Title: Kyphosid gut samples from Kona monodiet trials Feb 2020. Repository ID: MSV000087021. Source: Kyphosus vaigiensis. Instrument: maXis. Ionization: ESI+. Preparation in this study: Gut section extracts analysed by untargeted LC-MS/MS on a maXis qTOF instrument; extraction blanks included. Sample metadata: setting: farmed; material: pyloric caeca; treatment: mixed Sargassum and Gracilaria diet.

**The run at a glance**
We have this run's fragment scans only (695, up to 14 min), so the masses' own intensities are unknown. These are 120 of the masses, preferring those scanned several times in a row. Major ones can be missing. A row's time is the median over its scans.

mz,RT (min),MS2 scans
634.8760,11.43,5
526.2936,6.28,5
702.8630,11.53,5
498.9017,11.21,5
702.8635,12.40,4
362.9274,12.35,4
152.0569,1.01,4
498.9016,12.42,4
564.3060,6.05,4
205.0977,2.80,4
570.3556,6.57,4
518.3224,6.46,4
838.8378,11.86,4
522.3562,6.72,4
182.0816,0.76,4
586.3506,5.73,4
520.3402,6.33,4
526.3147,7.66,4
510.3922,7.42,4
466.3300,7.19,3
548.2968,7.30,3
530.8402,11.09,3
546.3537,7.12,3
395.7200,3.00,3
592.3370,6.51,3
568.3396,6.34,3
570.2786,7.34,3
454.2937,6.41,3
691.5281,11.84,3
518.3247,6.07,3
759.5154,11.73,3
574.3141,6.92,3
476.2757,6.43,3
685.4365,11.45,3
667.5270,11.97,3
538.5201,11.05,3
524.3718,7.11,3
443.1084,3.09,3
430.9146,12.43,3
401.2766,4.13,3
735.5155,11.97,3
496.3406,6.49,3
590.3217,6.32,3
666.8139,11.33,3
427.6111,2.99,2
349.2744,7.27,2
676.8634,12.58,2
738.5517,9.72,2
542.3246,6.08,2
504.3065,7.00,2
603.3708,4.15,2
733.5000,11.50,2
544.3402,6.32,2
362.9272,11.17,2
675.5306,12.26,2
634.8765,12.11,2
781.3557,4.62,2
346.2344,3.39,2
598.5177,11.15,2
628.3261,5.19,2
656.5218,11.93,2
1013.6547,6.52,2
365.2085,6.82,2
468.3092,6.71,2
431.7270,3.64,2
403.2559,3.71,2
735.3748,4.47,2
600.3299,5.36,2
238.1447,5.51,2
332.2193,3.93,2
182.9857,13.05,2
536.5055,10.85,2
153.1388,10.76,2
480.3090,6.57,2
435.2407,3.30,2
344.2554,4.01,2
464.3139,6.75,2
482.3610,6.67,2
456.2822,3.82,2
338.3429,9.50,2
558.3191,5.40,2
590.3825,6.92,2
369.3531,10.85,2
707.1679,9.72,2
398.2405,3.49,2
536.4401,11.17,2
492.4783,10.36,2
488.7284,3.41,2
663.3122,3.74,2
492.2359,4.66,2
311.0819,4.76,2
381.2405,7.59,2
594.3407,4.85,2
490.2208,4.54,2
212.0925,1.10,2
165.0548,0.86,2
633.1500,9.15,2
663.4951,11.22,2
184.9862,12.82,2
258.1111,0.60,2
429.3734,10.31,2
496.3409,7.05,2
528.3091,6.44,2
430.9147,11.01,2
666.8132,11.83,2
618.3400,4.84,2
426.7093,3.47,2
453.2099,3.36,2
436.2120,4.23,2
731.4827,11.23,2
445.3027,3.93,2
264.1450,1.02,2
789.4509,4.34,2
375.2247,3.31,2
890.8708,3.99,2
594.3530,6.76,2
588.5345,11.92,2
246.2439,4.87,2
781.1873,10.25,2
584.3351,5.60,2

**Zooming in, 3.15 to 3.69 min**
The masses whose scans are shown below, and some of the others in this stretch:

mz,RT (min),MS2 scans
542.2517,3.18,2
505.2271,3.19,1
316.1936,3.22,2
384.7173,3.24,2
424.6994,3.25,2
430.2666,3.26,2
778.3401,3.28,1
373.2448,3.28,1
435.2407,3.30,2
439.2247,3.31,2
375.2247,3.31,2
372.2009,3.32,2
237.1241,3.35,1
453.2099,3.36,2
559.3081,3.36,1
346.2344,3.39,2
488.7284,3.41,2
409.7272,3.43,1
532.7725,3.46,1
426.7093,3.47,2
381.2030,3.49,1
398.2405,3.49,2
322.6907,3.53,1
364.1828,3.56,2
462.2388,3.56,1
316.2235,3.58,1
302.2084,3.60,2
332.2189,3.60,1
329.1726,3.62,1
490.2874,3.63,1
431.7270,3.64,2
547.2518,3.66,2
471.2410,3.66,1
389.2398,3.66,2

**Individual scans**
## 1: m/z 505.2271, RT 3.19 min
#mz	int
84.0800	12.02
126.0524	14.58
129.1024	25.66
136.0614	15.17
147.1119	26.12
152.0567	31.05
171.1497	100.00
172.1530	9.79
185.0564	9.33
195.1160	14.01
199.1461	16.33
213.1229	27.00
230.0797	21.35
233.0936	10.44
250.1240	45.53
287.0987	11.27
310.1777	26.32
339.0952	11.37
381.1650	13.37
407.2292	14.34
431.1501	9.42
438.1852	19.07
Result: Low-mass fragments fit 147.1119 C6H15N2O2+, 136.0614 C5H6N5+, 129.1024 C6H13N2O+, 84.0800 C5H10N+. Possible markers: 136.0614 (protonated adenine).

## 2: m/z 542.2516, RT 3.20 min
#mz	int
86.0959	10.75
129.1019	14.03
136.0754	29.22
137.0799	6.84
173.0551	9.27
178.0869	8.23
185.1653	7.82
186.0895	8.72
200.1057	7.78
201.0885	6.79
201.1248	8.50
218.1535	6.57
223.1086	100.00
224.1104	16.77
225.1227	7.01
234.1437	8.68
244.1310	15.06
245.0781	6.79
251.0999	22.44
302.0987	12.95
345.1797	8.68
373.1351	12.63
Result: Low-mass fragments fit 173.0551 C6H9N2O4+, 136.0754 C8H10NO+, 129.1019 C6H13N2O+, 86.0959 C5H12N+. Possible markers: 136.0754 (tyrosine immonium).

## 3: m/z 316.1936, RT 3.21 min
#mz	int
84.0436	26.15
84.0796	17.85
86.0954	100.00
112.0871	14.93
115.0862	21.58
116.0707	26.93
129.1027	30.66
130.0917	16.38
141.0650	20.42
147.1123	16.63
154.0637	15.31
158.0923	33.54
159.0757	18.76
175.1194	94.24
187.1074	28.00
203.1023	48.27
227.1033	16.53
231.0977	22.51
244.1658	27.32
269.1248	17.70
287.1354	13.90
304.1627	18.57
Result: Low-mass fragments fit 147.1123 C6H15N2O2+, 116.0707 C5H10NO2+, 115.0862 C5H11N2O+, 84.0436 C4H6NO+. Possible markers: 84.0436 (glutamate or glutamine fragment).

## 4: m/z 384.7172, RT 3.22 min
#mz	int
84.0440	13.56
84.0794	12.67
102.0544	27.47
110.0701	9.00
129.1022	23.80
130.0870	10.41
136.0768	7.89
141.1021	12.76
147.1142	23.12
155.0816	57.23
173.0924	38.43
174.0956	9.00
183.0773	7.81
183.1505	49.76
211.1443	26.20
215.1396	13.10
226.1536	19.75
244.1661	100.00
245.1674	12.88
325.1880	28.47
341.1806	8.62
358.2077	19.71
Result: Low-mass fragments fit 141.1021 C7H13N2O+, 129.1022 C6H13N2O+, 102.0544 C4H8NO2+, 84.0440 C4H6NO+.

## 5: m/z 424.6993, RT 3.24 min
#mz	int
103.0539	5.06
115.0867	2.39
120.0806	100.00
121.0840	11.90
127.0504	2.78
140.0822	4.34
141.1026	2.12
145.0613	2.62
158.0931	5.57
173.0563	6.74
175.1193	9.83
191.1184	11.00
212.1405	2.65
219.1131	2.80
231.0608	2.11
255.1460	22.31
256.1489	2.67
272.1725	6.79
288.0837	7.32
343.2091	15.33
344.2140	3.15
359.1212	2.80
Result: Low-mass fragments fit 120.0806 C8H10N+, 103.0539 C8H7+. Possible markers: 120.0806 (phenylalanine immonium).

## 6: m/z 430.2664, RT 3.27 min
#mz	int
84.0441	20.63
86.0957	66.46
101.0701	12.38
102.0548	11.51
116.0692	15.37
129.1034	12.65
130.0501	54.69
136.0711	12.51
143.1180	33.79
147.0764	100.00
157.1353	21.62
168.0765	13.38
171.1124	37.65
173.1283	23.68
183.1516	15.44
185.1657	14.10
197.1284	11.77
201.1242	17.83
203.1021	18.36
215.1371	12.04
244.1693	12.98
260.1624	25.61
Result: C19H36N5O6+; most likely C19H35N5O6 as [M+H]+. No structure assigned.
Assigned peaks: m/z 84.0441 C4H6NO+ | m/z 86.0957 C5H12N+ | m/z 101.0701 C4H9N2O+ | m/z 102.0548 C4H8NO2+ | m/z 130.0501 C5H8NO3+ | m/z 136.0711 C3H10N3O3+ | m/z 143.1180 C7H15N2O+ | m/z 147.0764 C5H11N2O3+ | m/z 168.0765 C7H10N3O2+ | m/z 171.1124 C8H15N2O2+ | m/z 173.1283 C8H17N2O2+ | m/z 197.1284 C10H17N2O2+ | m/z 203.1021 C8H15N2O4+ | m/z 244.1693 C16H22NO+

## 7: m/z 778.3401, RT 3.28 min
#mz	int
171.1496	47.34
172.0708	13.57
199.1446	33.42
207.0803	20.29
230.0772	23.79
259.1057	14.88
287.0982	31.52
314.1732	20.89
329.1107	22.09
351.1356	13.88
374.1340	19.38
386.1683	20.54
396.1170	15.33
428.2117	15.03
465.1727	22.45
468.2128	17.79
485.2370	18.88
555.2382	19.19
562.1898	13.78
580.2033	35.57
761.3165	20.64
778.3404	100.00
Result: C30H52N9O13S+; most likely C30H51N9O13S as [M+H]+. No structure assigned.
Assigned peaks: m/z 171.1496 C9H19N2O+ | m/z 172.0708 C6H10N3O3+ | m/z 778.3404 C30H52N9O13S+ (precursor)
Possible structures for C30H51N9O13S [M+H]+ (probability): CSCCC(NC(=O)CNC(=O)C(CO)NC(=O)CNC(=O)C(CC(N)=O)NC(=O)C(CC(=O)O)NC(=O)C(NC(=O)C(N)C(C)C)C(C)C)C(=O)O (in silico) (0.18) | something else (0.82)

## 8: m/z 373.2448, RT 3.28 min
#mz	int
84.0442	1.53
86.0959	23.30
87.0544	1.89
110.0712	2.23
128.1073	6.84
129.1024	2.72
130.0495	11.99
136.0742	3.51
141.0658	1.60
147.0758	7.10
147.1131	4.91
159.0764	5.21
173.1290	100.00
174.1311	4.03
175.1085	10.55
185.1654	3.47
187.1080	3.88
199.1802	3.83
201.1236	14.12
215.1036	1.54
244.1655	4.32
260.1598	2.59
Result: C17H33N4O5+; most likely C17H32N4O5 as [M+H]+. No structure assigned.

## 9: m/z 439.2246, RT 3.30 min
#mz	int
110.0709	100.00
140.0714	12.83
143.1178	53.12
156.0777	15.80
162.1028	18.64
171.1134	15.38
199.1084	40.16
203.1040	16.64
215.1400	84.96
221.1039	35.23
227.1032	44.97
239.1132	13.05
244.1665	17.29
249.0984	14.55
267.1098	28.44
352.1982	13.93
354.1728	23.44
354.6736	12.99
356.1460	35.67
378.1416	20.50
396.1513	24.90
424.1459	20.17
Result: Low-mass fragments fit 143.1178 C7H15N2O+, 110.0709 C5H8N3+. Possible markers: 110.0709 (histidine immonium).

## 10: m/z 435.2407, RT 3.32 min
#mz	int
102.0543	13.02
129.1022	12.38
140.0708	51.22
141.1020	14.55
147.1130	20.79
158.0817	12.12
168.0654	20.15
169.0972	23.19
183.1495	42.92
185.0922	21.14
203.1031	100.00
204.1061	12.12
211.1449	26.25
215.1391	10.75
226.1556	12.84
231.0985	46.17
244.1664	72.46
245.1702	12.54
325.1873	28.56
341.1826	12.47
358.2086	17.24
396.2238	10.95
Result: Reads as magnesium adduct ion (MgC15H38N3O8Na+).

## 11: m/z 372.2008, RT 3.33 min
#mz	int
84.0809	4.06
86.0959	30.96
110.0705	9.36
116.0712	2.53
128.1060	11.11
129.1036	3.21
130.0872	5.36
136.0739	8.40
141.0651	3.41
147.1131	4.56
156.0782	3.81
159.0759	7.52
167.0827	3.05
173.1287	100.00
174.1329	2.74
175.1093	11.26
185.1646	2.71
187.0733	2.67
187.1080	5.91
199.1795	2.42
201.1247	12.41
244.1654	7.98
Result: Low-mass fragments fit 159.0759 C6H11N2O3+, 110.0705 C5H8N3+, 86.0959 C5H12N+. Possible markers: 86.0959 (leucine or isoleucine immonium).

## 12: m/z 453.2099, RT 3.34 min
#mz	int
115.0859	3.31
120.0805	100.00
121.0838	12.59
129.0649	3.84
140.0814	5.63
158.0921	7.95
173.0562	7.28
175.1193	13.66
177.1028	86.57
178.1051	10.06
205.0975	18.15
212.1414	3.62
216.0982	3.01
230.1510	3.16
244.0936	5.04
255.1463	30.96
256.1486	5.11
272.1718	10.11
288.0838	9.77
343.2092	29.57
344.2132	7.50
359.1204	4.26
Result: Low-mass fragments fit 158.0921 C6H12N3O2+, 140.0814 C6H10N3O+, 120.0805 C8H10N+. Possible markers: 120.0805 (phenylalanine immonium).

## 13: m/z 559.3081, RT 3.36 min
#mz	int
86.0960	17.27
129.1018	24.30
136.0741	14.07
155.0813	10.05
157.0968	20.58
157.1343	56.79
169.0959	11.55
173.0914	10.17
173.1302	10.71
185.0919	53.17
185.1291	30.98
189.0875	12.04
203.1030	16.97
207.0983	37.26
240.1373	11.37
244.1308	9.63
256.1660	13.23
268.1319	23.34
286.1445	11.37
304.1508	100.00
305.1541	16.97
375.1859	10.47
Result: C24H43N6O9+; most likely C24H42N6O9 as [M+H]+. No structure assigned.
Assigned peaks: m/z 86.0960 C5H12N+ | m/z 129.1018 C6H13N2O+ | m/z 136.0741 C6H8N4+• | m/z 155.0813 C7H11N2O2+ | m/z 157.0968 C7H13N2O2+ | m/z 169.0959 C8H13N2O2+ | m/z 173.0914 C7H13N2O3+ | m/z 185.0919 C8H13N2O3+ | m/z 189.0875 C8H9N6+ | m/z 207.0983 C8H11N6O+ | m/z 240.1373 C16H18NO+ | m/z 268.1319 C17H18NO2+ | m/z 286.1445 C20H18N2+• | m/z 375.1859 C15H27N4O7+

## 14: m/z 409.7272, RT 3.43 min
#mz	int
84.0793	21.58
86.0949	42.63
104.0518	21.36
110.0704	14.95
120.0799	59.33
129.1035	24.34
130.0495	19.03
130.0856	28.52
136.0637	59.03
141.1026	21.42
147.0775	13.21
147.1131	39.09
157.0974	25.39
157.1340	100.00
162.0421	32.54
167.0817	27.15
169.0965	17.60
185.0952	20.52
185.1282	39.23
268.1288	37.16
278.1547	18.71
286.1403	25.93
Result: Low-mass fragments fit 141.1026 C7H13N2O+, 130.0495 C5H8NO3+, 120.0799 C8H10N+, 110.0704 C5H8N3+. Possible markers: 120.0799 (phenylalanine immonium).

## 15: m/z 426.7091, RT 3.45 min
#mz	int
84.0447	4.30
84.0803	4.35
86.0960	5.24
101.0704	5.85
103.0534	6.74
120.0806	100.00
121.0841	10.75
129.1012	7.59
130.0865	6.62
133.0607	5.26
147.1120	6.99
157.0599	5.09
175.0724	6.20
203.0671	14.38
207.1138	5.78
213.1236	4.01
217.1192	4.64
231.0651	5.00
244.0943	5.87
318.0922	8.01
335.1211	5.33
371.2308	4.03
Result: Low-mass fragments fit 157.0599 C6H9N2O3+, 147.1120 C6H15N2O2+, 130.0865 C6H12NO2+, 120.0806 C8H10N+, 103.0534 C8H7+, 101.0704 C4H9N2O+, 86.0960 C5H12N+. Possible markers: 120.0806 (phenylalanine immonium).

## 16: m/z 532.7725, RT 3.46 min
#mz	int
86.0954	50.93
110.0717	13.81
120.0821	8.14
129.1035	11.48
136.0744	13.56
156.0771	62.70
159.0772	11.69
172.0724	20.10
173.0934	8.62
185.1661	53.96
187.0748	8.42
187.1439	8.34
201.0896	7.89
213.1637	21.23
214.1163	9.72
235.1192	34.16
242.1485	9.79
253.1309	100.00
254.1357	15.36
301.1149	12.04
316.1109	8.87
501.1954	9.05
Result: Low-mass fragments fit 86.0954 C5H12N+. Possible markers: 86.0954 (leucine or isoleucine immonium).

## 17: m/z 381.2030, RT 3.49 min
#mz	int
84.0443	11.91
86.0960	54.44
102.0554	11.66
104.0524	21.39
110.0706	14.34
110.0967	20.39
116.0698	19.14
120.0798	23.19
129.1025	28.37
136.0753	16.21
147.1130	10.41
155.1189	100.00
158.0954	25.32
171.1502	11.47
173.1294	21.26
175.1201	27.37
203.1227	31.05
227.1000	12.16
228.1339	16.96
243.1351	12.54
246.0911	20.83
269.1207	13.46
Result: Low-mass fragments fit 158.0954 C11H12N+, 136.0753 C8H10NO+, 129.1025 C6H13N2O+, 120.0798 C8H10N+, 116.0698 C5H10NO2+, 110.0967 C7H12N+, 110.0706 C5H8N3+, 102.0554 C4H8NO2+, 86.0960 C5H12N+, 84.0443 C4H6NO+. Possible markers: 136.0753 (tyrosine immonium), 120.0798 (phenylalanine immonium), 86.0960 (leucine or isoleucine immonium).

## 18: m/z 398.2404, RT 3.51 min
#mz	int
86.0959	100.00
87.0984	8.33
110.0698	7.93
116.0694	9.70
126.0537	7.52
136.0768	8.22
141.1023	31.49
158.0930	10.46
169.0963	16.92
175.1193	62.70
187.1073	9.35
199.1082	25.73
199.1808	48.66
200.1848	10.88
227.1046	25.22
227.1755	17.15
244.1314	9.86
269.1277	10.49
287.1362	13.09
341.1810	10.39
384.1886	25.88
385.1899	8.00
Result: Low-mass fragments fit 141.1023 C7H13N2O+, 86.0959 C5H12N+. Possible markers: 86.0959 (leucine or isoleucine immonium). Tentative formulas, best first: C18H32N5O5+ 0.09.

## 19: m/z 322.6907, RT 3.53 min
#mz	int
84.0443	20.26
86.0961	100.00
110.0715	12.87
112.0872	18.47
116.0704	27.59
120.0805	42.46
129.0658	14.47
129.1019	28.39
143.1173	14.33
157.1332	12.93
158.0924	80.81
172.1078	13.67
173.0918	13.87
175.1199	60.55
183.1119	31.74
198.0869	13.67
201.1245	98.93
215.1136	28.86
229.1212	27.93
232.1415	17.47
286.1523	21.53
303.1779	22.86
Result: Low-mass fragments fit 120.0805 C8H10N+, 116.0704 C5H10NO2+, 86.0961 C5H12N+, 84.0443 C4H6NO+. Possible markers: 120.0805 (phenylalanine immonium), 86.0961 (leucine or isoleucine immonium), 84.0443 (glutamate or glutamine fragment).

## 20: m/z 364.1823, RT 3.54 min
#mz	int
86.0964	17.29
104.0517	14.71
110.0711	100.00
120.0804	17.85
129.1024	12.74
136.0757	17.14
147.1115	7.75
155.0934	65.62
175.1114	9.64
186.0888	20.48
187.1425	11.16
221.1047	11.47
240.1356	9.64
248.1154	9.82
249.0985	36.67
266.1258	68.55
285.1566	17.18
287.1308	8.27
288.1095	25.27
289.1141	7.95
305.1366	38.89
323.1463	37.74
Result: Low-mass fragments fit 136.0757 C8H10NO+, 129.1024 C6H13N2O+, 120.0804 C8H10N+, 110.0711 C5H8N3+, 86.0964 C5H12N+. Possible markers: 136.0757 (tyrosine immonium), 120.0804 (phenylalanine immonium), 110.0711 (histidine immonium).

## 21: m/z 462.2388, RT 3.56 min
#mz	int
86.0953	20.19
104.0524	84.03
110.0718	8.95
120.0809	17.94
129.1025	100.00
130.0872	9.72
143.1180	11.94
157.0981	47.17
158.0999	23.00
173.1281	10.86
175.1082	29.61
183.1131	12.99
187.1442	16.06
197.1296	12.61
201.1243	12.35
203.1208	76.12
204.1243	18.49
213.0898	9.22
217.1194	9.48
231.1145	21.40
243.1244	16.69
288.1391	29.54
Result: Low-mass fragments fit 173.1281 C8H17N2O2+, 143.1180 C7H15N2O+, 129.1025 C6H13N2O+, 120.0809 C8H10N+. Possible markers: 120.0809 (phenylalanine immonium).

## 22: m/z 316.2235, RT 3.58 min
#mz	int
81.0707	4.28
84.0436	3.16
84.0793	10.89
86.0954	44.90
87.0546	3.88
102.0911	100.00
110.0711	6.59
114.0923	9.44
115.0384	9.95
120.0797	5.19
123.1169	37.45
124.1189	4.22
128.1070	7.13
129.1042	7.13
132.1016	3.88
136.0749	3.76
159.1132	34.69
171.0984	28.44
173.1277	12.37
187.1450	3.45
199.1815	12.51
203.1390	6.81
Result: C15H30N3O4+; most likely C15H29N3O4 as [M+H]+. No structure assigned. This scan alone may not settle the call.
Assigned peaks: m/z 86.0954 C5H12N+ | m/z 102.0911 C5H12NO+ | m/z 110.0711 C5H8N3+ | m/z 115.0384 C5H7O3+ | m/z 120.0797 C8H10N+ | m/z 123.1169 C9H15+ | m/z 128.1070 C7H14NO+ | m/z 159.1132 C7H15N2O2+ | m/z 173.1277 C8H17N2O2+ | m/z 203.1390 C9H19N2O3+

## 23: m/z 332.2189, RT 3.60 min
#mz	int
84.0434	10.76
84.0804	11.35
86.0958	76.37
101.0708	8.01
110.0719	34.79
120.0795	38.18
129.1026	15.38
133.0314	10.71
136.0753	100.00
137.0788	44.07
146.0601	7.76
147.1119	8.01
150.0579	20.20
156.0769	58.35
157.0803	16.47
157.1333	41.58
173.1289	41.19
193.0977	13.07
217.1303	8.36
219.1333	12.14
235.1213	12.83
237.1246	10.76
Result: C15H30N3O5+; most likely C15H29N3O5 as [M+H]+. No structure assigned. This scan alone may not settle the call.
Assigned peaks: m/z 84.0434 C4H6NO+ | m/z 84.0804 C5H10N+ | m/z 86.0958 C5H12N+ | m/z 101.0708 C4H9N2O+ | m/z 110.0719 C5H8N3+ | m/z 120.0795 C8H10N+ | m/z 129.1026 C6H13N2O+ | m/z 136.0753 C8H10NO+ | m/z 146.0601 C9H8NO+ | m/z 147.1119 C6H15N2O2+ | m/z 156.0769 C6H10N3O2+ | m/z 157.1333 C8H17N2O+ | m/z 173.1289 C8H17N2O2+ | m/z 219.1333 C9H19N2O4+
Possible structures for C15H29N3O5 [M+H]+ (probability): Thr-Ile-Val, CCC(C)C(NC(=O)C(N)C(C)O)C(=O)NC(C(=O)O)C(C)C (0.09) | Thr-Leu-Val, CC(C)CC(NC(=O)C(N)C(C)O)C(=O)NC(C(=O)O)C(C)C (0.04) | something else (0.87)

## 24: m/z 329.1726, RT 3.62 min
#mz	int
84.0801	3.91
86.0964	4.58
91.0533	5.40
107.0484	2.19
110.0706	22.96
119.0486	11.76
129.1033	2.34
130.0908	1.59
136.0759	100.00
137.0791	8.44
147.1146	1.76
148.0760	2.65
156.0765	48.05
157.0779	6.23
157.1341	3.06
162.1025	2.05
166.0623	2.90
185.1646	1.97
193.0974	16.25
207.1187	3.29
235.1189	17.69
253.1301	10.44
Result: Low-mass fragments fit 136.0759 C8H10NO+, 110.0706 C5H8N3+, 91.0533 C7H7+. Possible markers: 136.0759 (tyrosine immonium), 110.0706 (histidine immonium). Tentative formulas, best first: C16H21N6O2+ 0.09.

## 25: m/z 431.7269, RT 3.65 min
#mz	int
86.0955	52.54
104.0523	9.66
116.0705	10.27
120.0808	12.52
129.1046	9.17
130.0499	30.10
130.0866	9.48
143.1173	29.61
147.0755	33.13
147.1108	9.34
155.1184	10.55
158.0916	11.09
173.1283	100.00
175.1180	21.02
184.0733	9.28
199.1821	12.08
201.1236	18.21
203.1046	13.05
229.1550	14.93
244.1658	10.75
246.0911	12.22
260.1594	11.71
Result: Low-mass fragments fit 158.0916 C6H12N3O2+, 147.0755 C5H11N2O3+, 130.0866 C6H12NO2+, 130.0499 C5H8NO3+, 120.0808 C8H10N+, 116.0705 C5H10NO2+, 86.0955 C5H12N+.

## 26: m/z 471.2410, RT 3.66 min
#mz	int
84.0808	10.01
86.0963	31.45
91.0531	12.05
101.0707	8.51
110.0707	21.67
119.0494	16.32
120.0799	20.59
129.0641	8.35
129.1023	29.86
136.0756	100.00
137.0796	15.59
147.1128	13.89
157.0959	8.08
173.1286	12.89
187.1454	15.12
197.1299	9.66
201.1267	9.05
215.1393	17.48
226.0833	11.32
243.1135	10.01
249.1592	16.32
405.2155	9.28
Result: Low-mass fragments fit 147.1128 C6H15N2O2+, 136.0756 C8H10NO+, 129.1023 C6H13N2O+, 120.0799 C8H10N+, 110.0707 C5H8N3+, 101.0707 C4H9N2O+, 86.0963 C5H12N+, 84.0808 C5H10N+. Possible markers: 136.0756 (tyrosine immonium), 120.0799 (phenylalanine immonium), 110.0707 (histidine immonium).

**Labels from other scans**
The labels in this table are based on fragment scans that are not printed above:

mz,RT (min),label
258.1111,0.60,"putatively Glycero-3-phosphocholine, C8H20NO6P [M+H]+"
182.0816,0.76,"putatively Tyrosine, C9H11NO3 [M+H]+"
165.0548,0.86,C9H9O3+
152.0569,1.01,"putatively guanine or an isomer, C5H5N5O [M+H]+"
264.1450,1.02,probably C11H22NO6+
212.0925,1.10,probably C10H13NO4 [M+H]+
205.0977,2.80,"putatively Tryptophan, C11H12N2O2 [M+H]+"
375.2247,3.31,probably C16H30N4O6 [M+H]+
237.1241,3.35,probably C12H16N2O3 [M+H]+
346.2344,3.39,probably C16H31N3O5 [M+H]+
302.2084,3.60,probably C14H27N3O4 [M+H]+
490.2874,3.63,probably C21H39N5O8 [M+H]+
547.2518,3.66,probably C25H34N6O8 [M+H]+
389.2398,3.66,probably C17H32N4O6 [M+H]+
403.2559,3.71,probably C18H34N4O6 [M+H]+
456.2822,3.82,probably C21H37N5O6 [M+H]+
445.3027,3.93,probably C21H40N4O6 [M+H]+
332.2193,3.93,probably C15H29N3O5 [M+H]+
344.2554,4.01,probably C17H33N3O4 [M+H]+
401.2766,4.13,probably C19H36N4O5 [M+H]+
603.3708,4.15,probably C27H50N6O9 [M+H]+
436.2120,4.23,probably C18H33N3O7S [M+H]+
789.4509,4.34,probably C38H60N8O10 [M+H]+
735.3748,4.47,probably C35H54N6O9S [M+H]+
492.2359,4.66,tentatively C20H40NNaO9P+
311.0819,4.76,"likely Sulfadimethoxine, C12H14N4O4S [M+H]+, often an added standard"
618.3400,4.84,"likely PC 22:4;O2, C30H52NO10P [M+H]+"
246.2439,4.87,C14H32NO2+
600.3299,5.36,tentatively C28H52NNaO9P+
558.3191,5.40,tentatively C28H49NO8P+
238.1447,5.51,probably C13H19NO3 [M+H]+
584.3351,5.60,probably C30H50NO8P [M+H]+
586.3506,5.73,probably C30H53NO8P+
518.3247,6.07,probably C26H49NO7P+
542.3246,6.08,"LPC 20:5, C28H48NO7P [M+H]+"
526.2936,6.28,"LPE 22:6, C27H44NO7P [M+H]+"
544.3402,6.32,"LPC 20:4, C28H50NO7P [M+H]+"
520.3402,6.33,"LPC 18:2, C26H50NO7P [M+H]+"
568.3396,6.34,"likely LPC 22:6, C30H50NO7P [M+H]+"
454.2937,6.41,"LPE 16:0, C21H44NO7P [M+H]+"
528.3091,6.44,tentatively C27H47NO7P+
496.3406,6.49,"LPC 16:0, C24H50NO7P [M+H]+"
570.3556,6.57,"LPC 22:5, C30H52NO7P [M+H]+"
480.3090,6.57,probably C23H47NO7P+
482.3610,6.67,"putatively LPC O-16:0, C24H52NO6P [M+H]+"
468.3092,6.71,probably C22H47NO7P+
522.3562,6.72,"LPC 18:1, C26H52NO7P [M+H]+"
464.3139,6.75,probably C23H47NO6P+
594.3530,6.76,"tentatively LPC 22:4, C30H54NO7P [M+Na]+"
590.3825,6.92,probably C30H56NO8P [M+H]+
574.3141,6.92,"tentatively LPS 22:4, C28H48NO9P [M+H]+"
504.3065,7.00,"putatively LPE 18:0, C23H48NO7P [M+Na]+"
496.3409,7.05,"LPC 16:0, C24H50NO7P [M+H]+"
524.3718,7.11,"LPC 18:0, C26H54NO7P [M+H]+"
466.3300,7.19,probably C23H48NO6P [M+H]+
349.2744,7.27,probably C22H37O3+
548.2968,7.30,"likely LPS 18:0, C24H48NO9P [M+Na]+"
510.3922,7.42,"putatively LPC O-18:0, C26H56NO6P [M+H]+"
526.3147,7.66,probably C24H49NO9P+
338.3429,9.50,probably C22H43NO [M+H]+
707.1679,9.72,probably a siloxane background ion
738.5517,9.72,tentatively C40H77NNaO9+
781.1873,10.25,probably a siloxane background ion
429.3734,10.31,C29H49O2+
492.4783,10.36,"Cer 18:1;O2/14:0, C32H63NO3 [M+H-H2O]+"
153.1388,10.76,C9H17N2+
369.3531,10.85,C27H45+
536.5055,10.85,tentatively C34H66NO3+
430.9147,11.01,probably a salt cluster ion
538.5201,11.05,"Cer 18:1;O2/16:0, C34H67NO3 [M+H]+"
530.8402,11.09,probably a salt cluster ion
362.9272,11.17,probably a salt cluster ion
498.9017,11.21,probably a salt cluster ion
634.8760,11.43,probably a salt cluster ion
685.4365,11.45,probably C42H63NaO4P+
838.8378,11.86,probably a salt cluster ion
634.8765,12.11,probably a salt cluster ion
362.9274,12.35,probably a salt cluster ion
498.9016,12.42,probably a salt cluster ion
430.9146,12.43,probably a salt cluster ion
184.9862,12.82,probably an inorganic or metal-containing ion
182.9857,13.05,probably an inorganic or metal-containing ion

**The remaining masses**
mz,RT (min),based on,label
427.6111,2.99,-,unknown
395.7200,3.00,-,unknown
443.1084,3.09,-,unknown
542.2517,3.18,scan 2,unknown
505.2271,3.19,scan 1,unknown
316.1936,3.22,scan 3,unknown
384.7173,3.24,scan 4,unknown
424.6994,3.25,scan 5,unknown
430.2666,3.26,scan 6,probably C19H35N5O6 [M+H]+
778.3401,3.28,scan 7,probably C30H51N9O13S [M+H]+
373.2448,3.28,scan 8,probably C17H32N4O5 [M+H]+
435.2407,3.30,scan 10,probably a magnesium adduct ion
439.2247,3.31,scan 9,unknown
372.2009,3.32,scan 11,unknown
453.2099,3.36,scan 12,unknown
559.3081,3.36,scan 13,probably C24H42N6O9 [M+H]+
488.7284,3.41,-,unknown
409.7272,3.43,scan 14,unknown
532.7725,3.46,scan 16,unknown
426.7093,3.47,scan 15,unknown
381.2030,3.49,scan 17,unknown
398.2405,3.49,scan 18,unknown
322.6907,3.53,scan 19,unknown
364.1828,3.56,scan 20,unknown
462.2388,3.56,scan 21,unknown
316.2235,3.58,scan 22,probably C15H29N3O4 [M+H]+
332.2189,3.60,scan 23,probably C15H29N3O5 [M+H]+
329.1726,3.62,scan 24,unknown
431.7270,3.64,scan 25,unknown
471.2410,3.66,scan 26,unknown
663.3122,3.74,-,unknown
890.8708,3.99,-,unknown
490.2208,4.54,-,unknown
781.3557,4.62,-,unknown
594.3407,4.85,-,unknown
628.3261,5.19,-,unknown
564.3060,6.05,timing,probably [M+Na]+ of the molecule that gives 542.3246 (LPC 20:5)
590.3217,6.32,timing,probably [M+Na]+ of the molecule that gives 568.3396 (likely LPC 22:6)
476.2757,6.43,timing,probably [M+Na]+ of the molecule that gives 454.2937 (LPE 16:0)
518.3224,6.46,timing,probably [M+Na]+ of the molecule that gives 496.3406 (LPC 16:0)
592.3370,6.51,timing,probably [M+Na]+ of the molecule that gives 570.3556 (LPC 22:5)
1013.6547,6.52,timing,probably [2M+Na]+ of the molecule that gives 496.3406 (LPC 16:0)
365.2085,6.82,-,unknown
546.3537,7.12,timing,probably [M+Na]+ of the molecule that gives 524.3718 (LPC 18:0)
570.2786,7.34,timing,probably [M+2Na-H]+ of the molecule that gives 548.2968 (likely LPS 18:0)
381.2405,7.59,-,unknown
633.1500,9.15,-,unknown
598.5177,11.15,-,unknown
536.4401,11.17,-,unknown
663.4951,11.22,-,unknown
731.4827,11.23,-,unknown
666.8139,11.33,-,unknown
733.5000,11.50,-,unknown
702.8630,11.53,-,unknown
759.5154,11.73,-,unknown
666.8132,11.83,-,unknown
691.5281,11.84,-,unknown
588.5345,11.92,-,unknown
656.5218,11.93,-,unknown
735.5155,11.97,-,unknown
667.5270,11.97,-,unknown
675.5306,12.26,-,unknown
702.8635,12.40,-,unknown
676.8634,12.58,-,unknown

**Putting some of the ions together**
- At 6.08 min, 2 masses probably come from one molecule, LPC 20:5 (C28H48NO7P): 542.3246 [M+H]+ and 564.3060 [M+Na]+.
- At 6.34 min, 2 masses probably come from one molecule, likely LPC 22:6 (C30H50NO7P): 568.3396 [M+H]+ and 590.3217 [M+Na]+.
- At 6.41 min, 2 masses probably come from one molecule, LPE 16:0 (C21H44NO7P): 454.2937 [M+H]+ and 476.2757 [M+Na]+.
- At 6.49 min, 3 masses probably come from one molecule, LPC 16:0 (C24H50NO7P): 496.3406 [M+H]+, 518.3224 [M+Na]+ and 1013.6547 [2M+Na]+.
- At 6.57 min, 2 masses probably come from one molecule, LPC 22:5 (C30H52NO7P): 570.3556 [M+H]+ and 592.3370 [M+Na]+.
- At 7.11 min, 2 masses probably come from one molecule, LPC 18:0 (C26H54NO7P): 524.3718 [M+H]+ and 546.3537 [M+Na]+.
- At 7.30 min, 2 masses probably come from one molecule, likely LPS 18:0 (C24H48NO9P): 548.2968 [M+Na]+ and 570.2786 [M+2Na-H]+.